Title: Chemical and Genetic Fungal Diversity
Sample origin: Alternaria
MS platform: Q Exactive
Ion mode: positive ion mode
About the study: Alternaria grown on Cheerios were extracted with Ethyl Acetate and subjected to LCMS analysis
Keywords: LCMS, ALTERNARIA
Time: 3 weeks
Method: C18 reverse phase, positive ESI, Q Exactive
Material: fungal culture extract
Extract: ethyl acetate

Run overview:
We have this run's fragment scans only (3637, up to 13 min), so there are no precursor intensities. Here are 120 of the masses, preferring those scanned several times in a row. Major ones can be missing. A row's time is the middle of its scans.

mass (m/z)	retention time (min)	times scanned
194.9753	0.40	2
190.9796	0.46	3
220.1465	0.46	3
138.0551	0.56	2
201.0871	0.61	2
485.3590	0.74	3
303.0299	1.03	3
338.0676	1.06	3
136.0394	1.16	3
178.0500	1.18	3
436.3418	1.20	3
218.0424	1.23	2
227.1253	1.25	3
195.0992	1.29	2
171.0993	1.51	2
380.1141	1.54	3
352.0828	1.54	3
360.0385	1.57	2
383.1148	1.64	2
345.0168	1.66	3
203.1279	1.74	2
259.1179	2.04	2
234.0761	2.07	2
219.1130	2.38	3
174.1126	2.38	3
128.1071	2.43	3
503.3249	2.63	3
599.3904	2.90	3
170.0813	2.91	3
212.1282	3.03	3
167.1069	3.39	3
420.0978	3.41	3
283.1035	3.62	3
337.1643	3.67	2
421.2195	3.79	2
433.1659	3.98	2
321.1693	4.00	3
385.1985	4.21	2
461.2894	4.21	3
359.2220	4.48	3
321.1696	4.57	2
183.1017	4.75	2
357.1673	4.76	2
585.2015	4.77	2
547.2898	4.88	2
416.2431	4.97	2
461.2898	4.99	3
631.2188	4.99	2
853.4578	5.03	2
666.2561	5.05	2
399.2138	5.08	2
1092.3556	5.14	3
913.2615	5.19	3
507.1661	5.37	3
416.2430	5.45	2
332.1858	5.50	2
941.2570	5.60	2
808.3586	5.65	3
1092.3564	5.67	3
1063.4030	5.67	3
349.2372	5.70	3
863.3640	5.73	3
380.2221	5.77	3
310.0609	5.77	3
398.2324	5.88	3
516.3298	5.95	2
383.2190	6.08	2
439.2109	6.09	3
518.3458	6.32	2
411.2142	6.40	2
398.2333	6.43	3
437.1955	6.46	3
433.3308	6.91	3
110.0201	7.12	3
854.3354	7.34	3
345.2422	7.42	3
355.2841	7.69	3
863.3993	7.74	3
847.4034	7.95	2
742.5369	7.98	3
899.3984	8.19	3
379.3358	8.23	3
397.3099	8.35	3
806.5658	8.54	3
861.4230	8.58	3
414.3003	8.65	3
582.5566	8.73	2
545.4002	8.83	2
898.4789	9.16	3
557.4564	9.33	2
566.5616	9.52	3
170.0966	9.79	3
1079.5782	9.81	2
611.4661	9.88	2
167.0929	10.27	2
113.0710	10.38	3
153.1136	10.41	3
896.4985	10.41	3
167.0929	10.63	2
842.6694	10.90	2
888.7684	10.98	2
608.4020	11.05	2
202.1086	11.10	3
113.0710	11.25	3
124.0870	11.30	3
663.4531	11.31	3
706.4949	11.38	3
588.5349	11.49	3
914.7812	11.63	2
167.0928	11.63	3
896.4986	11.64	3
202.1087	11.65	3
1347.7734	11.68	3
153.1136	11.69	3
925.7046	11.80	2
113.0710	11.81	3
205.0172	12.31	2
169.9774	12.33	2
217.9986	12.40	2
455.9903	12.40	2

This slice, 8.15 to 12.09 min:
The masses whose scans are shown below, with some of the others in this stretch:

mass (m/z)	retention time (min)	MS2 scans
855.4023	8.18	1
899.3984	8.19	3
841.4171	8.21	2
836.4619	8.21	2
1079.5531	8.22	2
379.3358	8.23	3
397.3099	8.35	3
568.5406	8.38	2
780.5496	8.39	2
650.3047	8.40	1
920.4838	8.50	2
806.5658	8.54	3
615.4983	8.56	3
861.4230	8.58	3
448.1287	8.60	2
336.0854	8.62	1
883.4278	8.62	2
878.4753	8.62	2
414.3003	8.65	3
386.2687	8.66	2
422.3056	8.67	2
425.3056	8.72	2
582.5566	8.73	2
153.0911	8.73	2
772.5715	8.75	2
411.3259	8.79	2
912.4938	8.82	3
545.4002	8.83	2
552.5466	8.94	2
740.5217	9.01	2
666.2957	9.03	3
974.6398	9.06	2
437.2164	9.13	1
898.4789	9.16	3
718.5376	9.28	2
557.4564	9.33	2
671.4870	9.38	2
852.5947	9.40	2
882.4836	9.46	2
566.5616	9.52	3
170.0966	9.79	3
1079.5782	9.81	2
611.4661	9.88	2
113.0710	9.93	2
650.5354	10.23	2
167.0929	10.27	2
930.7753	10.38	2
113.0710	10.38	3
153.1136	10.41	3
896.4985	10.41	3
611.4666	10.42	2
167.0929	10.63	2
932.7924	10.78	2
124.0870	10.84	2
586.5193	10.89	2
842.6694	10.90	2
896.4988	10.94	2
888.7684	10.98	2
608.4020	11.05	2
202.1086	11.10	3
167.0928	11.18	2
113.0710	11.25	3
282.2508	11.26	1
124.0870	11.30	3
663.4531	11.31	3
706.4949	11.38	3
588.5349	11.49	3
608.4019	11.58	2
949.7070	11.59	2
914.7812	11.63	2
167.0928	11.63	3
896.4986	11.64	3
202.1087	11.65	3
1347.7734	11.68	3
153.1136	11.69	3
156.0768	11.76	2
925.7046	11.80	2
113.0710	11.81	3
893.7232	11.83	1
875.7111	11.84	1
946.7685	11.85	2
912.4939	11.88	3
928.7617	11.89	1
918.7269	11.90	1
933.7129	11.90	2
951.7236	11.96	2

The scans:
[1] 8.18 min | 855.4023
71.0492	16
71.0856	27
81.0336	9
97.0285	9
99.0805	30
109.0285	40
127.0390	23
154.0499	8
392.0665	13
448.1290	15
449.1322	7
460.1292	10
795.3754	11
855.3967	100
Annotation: By mass alone: 154.0499 C7H8NO3+, 127.0390 C6H7O3+, 109.0285 C6H5O2+, 99.0805 C6H11O+, 97.0285 C5H5O2+, 81.0336 C5H5O+, 71.0856 C5H11+, 71.0492 C4H7O+. No formula scored well. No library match.

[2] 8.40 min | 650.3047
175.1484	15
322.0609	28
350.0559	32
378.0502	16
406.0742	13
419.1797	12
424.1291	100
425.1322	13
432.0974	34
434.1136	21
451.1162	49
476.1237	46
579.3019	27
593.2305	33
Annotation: No formula scored well. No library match.

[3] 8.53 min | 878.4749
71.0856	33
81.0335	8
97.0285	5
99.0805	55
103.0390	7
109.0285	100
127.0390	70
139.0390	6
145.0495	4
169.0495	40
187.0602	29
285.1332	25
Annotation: Ion C42H72NO18+, likely [M+NH4]+ of C42H68O18; structure open.
Peaks:
- 71.0856 C5H11+
- 81.0335 C5H5O+
- 97.0285 C5H5O2+
- 99.0805 C6H11O+
- 103.0390 C4H7O3+
- 109.0285 C6H5O2+
- 127.0390 C6H7O3+
- 139.0390 C7H7O3+
- 145.0495 C6H9O4+
- 169.0495 C8H9O4+
- 187.0602 C8H11O5+
- 285.1332 C14H21O6+

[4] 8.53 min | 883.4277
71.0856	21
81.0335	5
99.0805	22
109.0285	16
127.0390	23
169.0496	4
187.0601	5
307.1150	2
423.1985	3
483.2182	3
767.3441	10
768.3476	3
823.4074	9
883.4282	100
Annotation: Comes out with scan 3, and the two masses fit one molecule, C42H68O18, as [M+NH4]+ there and [M+Na]+ here. The ion is then C42H68NaO18+.
Peaks:
- 71.0856 C5H11+
- 81.0335 C5H5O+
- 99.0805 C6H11O+
- 109.0285 C6H5O2+
- 127.0390 C6H7O3+
- 169.0496 C8H9O4+
- 187.0601 C8H11O5+
- 307.1150 C14H20NaO6+
- 423.1985 C20H32NaO8+
- 483.2182 C31H31O5+
- 767.3441 C36H56NaO16+
- 823.4074 C40H64NaO16+ (loss of C2H4O2)
- 883.4282 C42H68NaO18+ (precursor)

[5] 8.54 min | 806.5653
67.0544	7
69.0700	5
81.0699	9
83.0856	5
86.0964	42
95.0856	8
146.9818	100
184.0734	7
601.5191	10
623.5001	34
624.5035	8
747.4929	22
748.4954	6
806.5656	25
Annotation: Ion C44H82NNaO8P+, likely [M+Na]+ of C44H82NO8P; structure open. Class: Glycerophospholipids.
Peaks:
- 67.0544 C5H7+
- 69.0700 C5H9+
- 81.0699 C6H9+
- 83.0856 C6H11+
- 86.0964 C5H12N+
- 95.0856 C7H11+
- 146.9818 C2H5NaO4P+
- 747.4929 C41H73NaO8P+ (loss of C3H9N)
- 806.5656 C44H82NNaO8P+ (precursor)

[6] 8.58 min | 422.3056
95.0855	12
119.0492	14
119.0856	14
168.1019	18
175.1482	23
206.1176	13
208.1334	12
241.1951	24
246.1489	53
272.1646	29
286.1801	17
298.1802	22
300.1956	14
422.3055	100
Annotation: Best ion formula, uncertain: C28H40NO2+.
Peaks:
- 95.0855 C7H11+
- 119.0492 C8H7O+
- 119.0856 C9H11+
- 168.1019 C9H14NO2+
- 175.1482 C13H19+
- 206.1176 C12H16NO2+
- 208.1334 C12H18NO2+
- 241.1951 C18H25+
- 246.1489 C15H20NO2+
- 272.1646 C17H22NO2+
- 286.1801 C18H24NO2+
- 298.1802 C19H24NO2+
- 300.1956 C19H26NO2+
- 422.3055 C28H40NO2+ (precursor)

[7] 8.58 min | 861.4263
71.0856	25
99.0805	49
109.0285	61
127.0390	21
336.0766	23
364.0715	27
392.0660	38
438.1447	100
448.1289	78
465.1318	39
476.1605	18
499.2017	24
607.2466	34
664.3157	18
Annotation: By mass alone: 127.0390 C6H7O3+, 109.0285 C6H5O2+, 99.0805 C6H11O+, 71.0856 C5H11+. No formula scored well. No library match.

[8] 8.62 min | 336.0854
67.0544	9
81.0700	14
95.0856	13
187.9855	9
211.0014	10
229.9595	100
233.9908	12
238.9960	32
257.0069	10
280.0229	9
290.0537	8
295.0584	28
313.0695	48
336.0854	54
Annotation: By mass alone: 95.0856 C7H11+, 81.0700 C6H9+, 67.0544 C5H7+. No formula scored well. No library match.

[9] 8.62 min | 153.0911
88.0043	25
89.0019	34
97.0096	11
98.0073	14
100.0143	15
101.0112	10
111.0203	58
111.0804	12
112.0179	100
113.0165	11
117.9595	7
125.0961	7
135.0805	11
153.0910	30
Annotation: Ion formula C9H13O2+; adduct and structure open. This scan alone may not settle the call. Some main peaks are unassigned, so the spectrum may be mixed.

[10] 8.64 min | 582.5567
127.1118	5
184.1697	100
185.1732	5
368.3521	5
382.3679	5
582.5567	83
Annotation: Best ion formula, uncertain: C35H72N3O3+. This scan alone may not settle the call.
Peaks:
- 127.1118 C8H15O+
- 184.1697 C11H22NO+
- 368.3521 C23H46NO2+
- 382.3679 C24H48NO2+
- 582.5567 C35H72N3O3+ (precursor)

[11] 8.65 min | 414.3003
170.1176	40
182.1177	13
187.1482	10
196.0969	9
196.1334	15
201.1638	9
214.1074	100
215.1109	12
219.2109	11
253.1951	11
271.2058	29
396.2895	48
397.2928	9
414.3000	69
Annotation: Ion C26H40NO3+, likely [M+H]+ of C26H39NO3; structure open.
Candidates for C26H39NO3 [M+H]+, with the chance of each:
- CC=C(C)C1C=CC2CC(C)CC(C)C2C1C(O)=C1C(=O)C(C(C)CC)N(C)C1=O 28%
- Trichobotrysin E, CC=C(C)C1C(C)=CC2CCCC(C)C2C1C(O)=C1C(=O)C(C(C)CC)N(C)C1=O 17%
- something else 55%
Peaks:
- 170.1176 C9H16NO2+
- 182.1177 C10H16NO2+
- 187.1482 C14H19+
- 196.0969 C10H14NO3+
- 196.1334 C11H18NO2+
- 201.1638 C15H21+
- 219.2109 C16H27+
- 253.1951 C19H25+
- 271.2058 C19H27O+
- 396.2895 C26H38NO2+ (loss of H2O)
- 414.3000 C26H40NO3+ (precursor)

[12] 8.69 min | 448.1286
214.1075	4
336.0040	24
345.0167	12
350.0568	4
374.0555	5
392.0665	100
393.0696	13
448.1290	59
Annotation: Reads as metal adduct ion.

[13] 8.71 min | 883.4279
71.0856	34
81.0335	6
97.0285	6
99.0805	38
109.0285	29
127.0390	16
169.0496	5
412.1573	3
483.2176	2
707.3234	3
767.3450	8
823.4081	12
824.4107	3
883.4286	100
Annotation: Appears at about the same time as scan 3, and together they fit one molecule, C42H68O18, as [M+NH4]+ there and [M+Na]+ here. So this ion is probably C42H68NaO18+.
Peaks:
- 71.0856 C5H11+
- 81.0335 C5H5O+
- 97.0285 C5H5O2+
- 99.0805 C6H11O+
- 109.0285 C6H5O2+
- 127.0390 C6H7O3+
- 169.0496 C8H9O4+
- 483.2176 C31H31O5+
- 707.3234 C34H52NaO14+
- 767.3450 C36H56NaO16+
- 823.4081 C40H64NaO16+ (loss of C2H4O2)
- 883.4286 C42H68NaO18+ (precursor)

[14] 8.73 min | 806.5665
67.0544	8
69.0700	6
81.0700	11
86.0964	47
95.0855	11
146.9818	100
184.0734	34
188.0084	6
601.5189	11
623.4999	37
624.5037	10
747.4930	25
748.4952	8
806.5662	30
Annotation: Ion C44H82NNaO8P+, likely [M+Na]+ of C44H82NO8P; structure open. Class: Glycerophospholipids.
Peaks:
- 67.0544 C5H7+
- 69.0700 C5H9+
- 81.0700 C6H9+
- 86.0964 C5H12N+
- 95.0855 C7H11+
- 146.9818 C2H5NaO4P+
- 188.0084 C4H8NNaO4P+
- 747.4930 C41H73NaO8P+ (loss of C3H9N)
- 806.5662 C44H82NNaO8P+ (precursor)

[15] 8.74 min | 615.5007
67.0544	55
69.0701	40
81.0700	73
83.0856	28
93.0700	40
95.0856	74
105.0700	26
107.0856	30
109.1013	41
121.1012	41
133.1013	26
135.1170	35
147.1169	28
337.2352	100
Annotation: Best ion formula, uncertain: C39H67O5+. This scan alone may not settle the call.
Peaks:
- 67.0544 C5H7+
- 69.0701 C5H9+
- 81.0700 C6H9+
- 83.0856 C6H11+
- 93.0700 C7H9+
- 95.0856 C7H11+
- 105.0700 C8H9+
- 107.0856 C8H11+
- 109.1013 C8H13+
- 121.1012 C9H13+
- 133.1013 C10H13+
- 135.1170 C10H15+
- 147.1169 C11H15+

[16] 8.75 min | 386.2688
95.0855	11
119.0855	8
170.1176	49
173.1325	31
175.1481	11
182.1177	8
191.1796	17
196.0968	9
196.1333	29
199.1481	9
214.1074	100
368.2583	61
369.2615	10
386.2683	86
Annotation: Ion C24H36NO3+, likely [M+H]+ of C24H35NO3; structure open.
Peaks:
- 95.0855 C7H11+
- 119.0855 C9H11+
- 170.1176 C9H16NO2+
- 173.1325 C13H17+
- 175.1481 C13H19+
- 182.1177 C10H16NO2+
- 191.1796 C14H23+
- 196.0968 C10H14NO3+
- 196.1333 C11H18NO2+
- 199.1481 C15H19+
- 368.2583 C24H34NO2+ (loss of H2O)
- 386.2683 C24H36NO3+ (precursor)

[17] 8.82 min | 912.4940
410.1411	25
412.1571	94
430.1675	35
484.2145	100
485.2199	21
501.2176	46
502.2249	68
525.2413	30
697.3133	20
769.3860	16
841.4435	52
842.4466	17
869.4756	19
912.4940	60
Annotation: No formula scored well. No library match.

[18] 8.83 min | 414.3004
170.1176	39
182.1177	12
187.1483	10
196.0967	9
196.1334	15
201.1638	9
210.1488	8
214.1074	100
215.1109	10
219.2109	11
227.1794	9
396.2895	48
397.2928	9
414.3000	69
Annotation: Ion C26H40NO3+, likely [M+H]+ of C26H39NO3; structure open.
Candidates for C26H39NO3 [M+H]+, with the chance of each:
- CC=C(C)C1C=CC2CC(C)CC(C)C2C1C(O)=C1C(=O)C(C(C)CC)N(C)C1=O 28%
- Trichobotrysin E, CC=C(C)C1C(C)=CC2CCCC(C)C2C1C(O)=C1C(=O)C(C(C)CC)N(C)C1=O 17%
- something else 55%
Peaks:
- 170.1176 C9H16NO2+
- 182.1177 C10H16NO2+
- 187.1483 C14H19+
- 196.0967 C10H14NO3+
- 196.1334 C11H18NO2+
- 201.1638 C15H21+
- 210.1488 C12H20NO2+
- 219.2109 C16H27+
- 227.1794 C17H23+
- 396.2895 C26H38NO2+ (loss of H2O)
- 414.3000 C26H40NO3+ (precursor)

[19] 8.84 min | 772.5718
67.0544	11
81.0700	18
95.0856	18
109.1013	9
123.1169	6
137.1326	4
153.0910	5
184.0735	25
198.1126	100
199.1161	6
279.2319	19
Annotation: By mass alone: 123.1169 C9H15+, 109.1013 C8H13+, 95.0856 C7H11+, 81.0700 C6H9+, 67.0544 C5H7+. No formula scored well. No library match.

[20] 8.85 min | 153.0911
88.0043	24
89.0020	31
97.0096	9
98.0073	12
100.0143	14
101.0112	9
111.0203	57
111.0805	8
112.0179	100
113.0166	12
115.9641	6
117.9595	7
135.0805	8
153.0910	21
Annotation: Ion formula C9H13O2+; adduct and structure open. This scan alone may not settle the call. Some main peaks are unassigned, so the spectrum may be mixed.

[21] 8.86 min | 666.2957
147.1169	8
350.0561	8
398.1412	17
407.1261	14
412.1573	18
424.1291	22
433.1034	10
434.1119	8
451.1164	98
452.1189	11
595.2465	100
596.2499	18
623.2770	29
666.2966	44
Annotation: By mass alone: 147.1169 C11H15+. No formula scored well. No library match.

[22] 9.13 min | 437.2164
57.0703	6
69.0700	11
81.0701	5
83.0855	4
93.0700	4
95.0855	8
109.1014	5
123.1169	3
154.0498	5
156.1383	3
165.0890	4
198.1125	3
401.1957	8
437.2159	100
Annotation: Tentatively Tentoxin, CC(C)CC1NC(=O)C(C)N(C)C(=O)CNC(=O)C(=Cc2ccccc2)N(C)C1=O or a related isomer (C22H30N4O4, [M+Na]+). This ion alone may not settle the call.
Peaks:
- 57.0703 C4H9+
- 69.0700 C5H9+
- 81.0701 C6H9+
- 83.0855 C6H11+
- 93.0700 C7H9+
- 95.0855 C7H11+
- 109.1014 C8H13+
- 123.1169 C9H15+
- 154.0498 C7H8NO3+
- 156.1383 C9H18NO+
- 165.0890 C8H14NaO2+
- 198.1125 C10H16NO3+
- 437.2159 C22H30N4NaO4+ (precursor)

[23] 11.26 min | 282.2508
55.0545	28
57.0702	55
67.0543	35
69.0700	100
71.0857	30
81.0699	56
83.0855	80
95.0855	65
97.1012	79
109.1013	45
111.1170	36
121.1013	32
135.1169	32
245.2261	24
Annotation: By mass alone: 81.0699 C6H9+, 71.0857 C5H11+, 69.0700 C5H9+, 67.0543 C5H7+, 57.0702 C4H9+, 55.0545 C4H7+. No formula scored well. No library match.

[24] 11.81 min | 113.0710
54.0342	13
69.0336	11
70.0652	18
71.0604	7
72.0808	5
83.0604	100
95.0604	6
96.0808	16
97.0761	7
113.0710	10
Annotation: Ion C5H9N2O+, likely [M+H]+ of C5H8N2O; structure open.
Peaks:
- 54.0342 C3H4N+ (loss of C2H5NO)
- 69.0336 C4H5O+ (loss of CH4N2)
- 70.0652 C4H8N+ (loss of HNCO)
- 71.0604 C3H7N2+ (loss of C2H2O)
- 83.0604 C4H7N2+ (loss of CH2O)
- 95.0604 C5H7N2+ (loss of H2O)
- 113.0710 C5H9N2O+ (precursor)

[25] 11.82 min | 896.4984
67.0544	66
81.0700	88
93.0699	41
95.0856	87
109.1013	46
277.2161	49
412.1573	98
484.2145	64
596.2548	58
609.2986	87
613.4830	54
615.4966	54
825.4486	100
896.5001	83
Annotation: By mass alone: 109.1013 C8H13+, 95.0856 C7H11+, 93.0699 C7H9+, 81.0700 C6H9+, 67.0544 C5H7+. No formula scored well. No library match.

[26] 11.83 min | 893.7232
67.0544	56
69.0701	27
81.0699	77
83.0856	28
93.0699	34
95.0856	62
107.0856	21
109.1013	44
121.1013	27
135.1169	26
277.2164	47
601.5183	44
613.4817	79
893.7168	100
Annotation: Best ion formula, uncertain: C55H98NaO7+.
Peaks:
- 67.0544 C5H7+
- 69.0701 C5H9+
- 81.0699 C6H9+
- 83.0856 C6H11+
- 93.0699 C7H9+
- 95.0856 C7H11+
- 107.0856 C8H11+
- 109.1013 C8H13+
- 121.1013 C9H13+
- 135.1169 C10H15+
- 277.2164 C18H29O2+
- 893.7168 C55H98NaO7+ (precursor)

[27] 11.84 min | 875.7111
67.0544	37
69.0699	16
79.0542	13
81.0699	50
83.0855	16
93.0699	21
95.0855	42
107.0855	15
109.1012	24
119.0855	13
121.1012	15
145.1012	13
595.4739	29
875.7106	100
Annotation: By mass alone: 145.1012 C11H13+, 121.1012 C9H13+, 119.0855 C9H11+, 109.1012 C8H13+, 107.0855 C8H11+, 95.0855 C7H11+, 93.0699 C7H9+, 83.0855 C6H11+, 81.0699 C6H9+, 79.0542 C6H7+, 69.0699 C5H9+, 67.0544 C5H7+. No formula scored well. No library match.

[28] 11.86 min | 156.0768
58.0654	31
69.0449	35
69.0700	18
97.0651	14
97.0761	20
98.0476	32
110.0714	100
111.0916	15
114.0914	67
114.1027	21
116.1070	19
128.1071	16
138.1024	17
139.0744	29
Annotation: Tentatively histidine, NC(Cc1c[nH]cn1)C(=O)O (C6H9N3O2, [M+H]+).
Candidates for C6H9N3O2 [M+H]+, with the chance of each:
- histidine, NC(Cc1c[nH]cn1)C(=O)O 58%
- something else 42%
Peaks:
- 58.0654 C3H8N+ (loss of C3H2N2O2)
- 69.0449 C3H5N2+ (loss of C3H5NO2)
- 69.0700 C5H9+ (loss of CHN3O2)
- 97.0761 C5H9N2+ (loss of CHNO2)
- 110.0714 C5H8N3+ (loss of CH2O2)
- 139.0744 C6H9N3O+•

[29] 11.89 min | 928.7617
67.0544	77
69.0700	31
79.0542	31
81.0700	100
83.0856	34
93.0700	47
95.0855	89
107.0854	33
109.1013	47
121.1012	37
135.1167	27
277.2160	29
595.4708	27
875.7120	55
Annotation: Best ion formula, uncertain: C57H102NO8+.
Peaks:
- 67.0544 C5H7+
- 69.0700 C5H9+
- 79.0542 C6H7+
- 81.0700 C6H9+
- 83.0856 C6H11+
- 93.0700 C7H9+
- 95.0855 C7H11+
- 107.0854 C8H11+
- 109.1013 C8H13+
- 121.1012 C9H13+
- 135.1167 C10H15+
- 277.2160 C18H29O2+
- 595.4708 C39H63O4+
- 875.7120 C57H95O6+ (loss of 2 H2O + NH3)

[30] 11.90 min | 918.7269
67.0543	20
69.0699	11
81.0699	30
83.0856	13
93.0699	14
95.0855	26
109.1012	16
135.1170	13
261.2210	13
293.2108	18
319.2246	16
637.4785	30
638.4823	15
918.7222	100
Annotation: Best ion formula, uncertain: C57H98NaO7+.

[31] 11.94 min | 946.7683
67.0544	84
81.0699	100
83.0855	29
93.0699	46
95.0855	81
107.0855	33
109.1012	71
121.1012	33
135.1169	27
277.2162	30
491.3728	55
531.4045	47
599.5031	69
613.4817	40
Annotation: Best ion formula, uncertain: C57H104NO9+.
Peaks:
- 67.0544 C5H7+
- 81.0699 C6H9+
- 83.0855 C6H11+
- 93.0699 C7H9+
- 95.0855 C7H11+
- 107.0855 C8H11+
- 109.1012 C8H13+
- 121.1012 C9H13+
- 135.1169 C10H15+
- 277.2162 C18H29O2+
- 491.3728 C30H51O5+
- 531.4045 C33H55O5+
- 599.5031 C39H67O4+
- 613.4817 C39H65O5+

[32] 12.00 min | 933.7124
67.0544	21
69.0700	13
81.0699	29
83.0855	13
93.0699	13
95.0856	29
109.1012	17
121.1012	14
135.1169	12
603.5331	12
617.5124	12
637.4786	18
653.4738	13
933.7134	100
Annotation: Best ion formula, uncertain: C57H98NaO8+.
Peaks:
- 67.0544 C5H7+
- 69.0700 C5H9+
- 81.0699 C6H9+
- 83.0855 C6H11+
- 93.0699 C7H9+
- 95.0856 C7H11+
- 109.1012 C8H13+
- 121.1012 C9H13+
- 135.1169 C10H15+
- 637.4786 C39H66NaO5+
- 653.4738 C39H66NaO6+
- 933.7134 C57H98NaO8+ (precursor)

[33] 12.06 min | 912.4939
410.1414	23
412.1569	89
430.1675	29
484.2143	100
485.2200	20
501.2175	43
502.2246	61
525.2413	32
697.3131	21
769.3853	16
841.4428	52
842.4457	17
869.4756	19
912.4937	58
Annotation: No formula scored well. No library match.

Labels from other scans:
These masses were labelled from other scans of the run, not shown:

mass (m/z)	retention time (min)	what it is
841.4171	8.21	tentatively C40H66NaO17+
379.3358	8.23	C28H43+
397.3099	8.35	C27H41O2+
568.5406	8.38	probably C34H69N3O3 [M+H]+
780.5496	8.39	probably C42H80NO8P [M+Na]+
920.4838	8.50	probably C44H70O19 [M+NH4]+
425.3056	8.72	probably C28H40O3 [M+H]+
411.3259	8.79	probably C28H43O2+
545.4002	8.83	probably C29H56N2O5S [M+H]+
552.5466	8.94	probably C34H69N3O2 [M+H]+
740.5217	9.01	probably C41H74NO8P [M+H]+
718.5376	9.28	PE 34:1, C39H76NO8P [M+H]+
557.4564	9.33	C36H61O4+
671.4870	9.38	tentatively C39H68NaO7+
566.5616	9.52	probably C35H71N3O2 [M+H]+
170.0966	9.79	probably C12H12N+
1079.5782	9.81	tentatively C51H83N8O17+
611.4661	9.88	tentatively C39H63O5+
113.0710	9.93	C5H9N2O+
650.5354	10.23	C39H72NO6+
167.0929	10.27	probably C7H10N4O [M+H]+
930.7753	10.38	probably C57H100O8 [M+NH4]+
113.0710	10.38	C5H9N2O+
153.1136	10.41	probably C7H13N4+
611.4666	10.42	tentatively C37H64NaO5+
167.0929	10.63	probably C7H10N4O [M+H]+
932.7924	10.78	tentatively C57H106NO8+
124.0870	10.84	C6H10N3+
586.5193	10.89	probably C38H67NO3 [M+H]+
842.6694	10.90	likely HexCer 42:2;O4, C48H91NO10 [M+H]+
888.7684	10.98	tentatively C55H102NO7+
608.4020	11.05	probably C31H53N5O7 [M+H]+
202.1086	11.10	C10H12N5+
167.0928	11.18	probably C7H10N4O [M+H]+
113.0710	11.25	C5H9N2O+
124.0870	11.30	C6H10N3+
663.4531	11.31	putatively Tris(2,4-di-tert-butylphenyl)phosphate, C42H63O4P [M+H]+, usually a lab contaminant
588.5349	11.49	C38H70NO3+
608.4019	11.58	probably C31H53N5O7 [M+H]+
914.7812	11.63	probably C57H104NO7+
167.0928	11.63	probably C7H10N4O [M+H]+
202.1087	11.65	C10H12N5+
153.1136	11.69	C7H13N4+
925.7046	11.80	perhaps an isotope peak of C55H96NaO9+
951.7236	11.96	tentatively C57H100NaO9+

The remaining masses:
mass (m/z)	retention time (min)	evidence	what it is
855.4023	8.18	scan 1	unassigned
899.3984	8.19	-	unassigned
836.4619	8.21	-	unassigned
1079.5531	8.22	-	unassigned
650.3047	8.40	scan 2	unassigned
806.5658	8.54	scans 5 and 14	probably C44H82NO8P [M+Na]+
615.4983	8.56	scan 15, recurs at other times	tentatively C39H67O5+ (perhaps background, or a peak's tail)
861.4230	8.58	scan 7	unassigned
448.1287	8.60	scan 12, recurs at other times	probably a metal adduct ion (perhaps background, or a peak's tail)
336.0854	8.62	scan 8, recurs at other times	unassigned (perhaps background, or a peak's tail)
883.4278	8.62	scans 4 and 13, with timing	probably [M+Na]+ of the molecule that gives 878.4753 (C42H68O18)
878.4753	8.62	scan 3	probably C42H68O18 [M+NH4]+
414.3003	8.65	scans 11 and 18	probably C26H39NO3 [M+H]+
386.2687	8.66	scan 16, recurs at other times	probably C24H35NO3 [M+H]+ (perhaps background, or a peak's tail)
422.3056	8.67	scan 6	tentatively C28H40NO2+
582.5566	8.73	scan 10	tentatively C35H72N3O3+
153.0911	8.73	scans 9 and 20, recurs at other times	probably C9H13O2+ (the spectrum may be mixed) (perhaps background, or a peak's tail)
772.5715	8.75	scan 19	unassigned
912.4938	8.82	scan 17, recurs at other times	unassigned (perhaps background, or a peak's tail)
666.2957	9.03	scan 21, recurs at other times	unassigned (perhaps background, or a peak's tail)
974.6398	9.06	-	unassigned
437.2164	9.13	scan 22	tentatively Tentoxin or an isomer, C22H30N4O4 [M+Na]+
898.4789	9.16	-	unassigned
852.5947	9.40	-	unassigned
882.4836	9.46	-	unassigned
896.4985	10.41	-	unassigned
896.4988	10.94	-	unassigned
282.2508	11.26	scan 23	unassigned
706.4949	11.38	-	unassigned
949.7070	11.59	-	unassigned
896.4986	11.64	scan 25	unassigned
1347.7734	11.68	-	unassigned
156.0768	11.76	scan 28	tentatively histidine, C6H9N3O2 [M+H]+
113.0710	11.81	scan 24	probably C5H8N2O [M+H]+
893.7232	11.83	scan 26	tentatively C55H98NaO7+
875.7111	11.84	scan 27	unassigned
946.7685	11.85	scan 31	tentatively C57H104NO9+
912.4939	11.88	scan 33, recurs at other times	unassigned (perhaps background, or a peak's tail)
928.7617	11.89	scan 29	tentatively C57H102NO8+
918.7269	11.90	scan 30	perhaps an isotope peak of C57H98NaO7+
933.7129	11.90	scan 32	tentatively C57H98NaO8+

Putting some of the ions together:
- At 8.62 min, 2 masses probably come from one molecule, C42H68O18: 878.4753 [M+NH4]+ and 883.4278 [M+Na]+.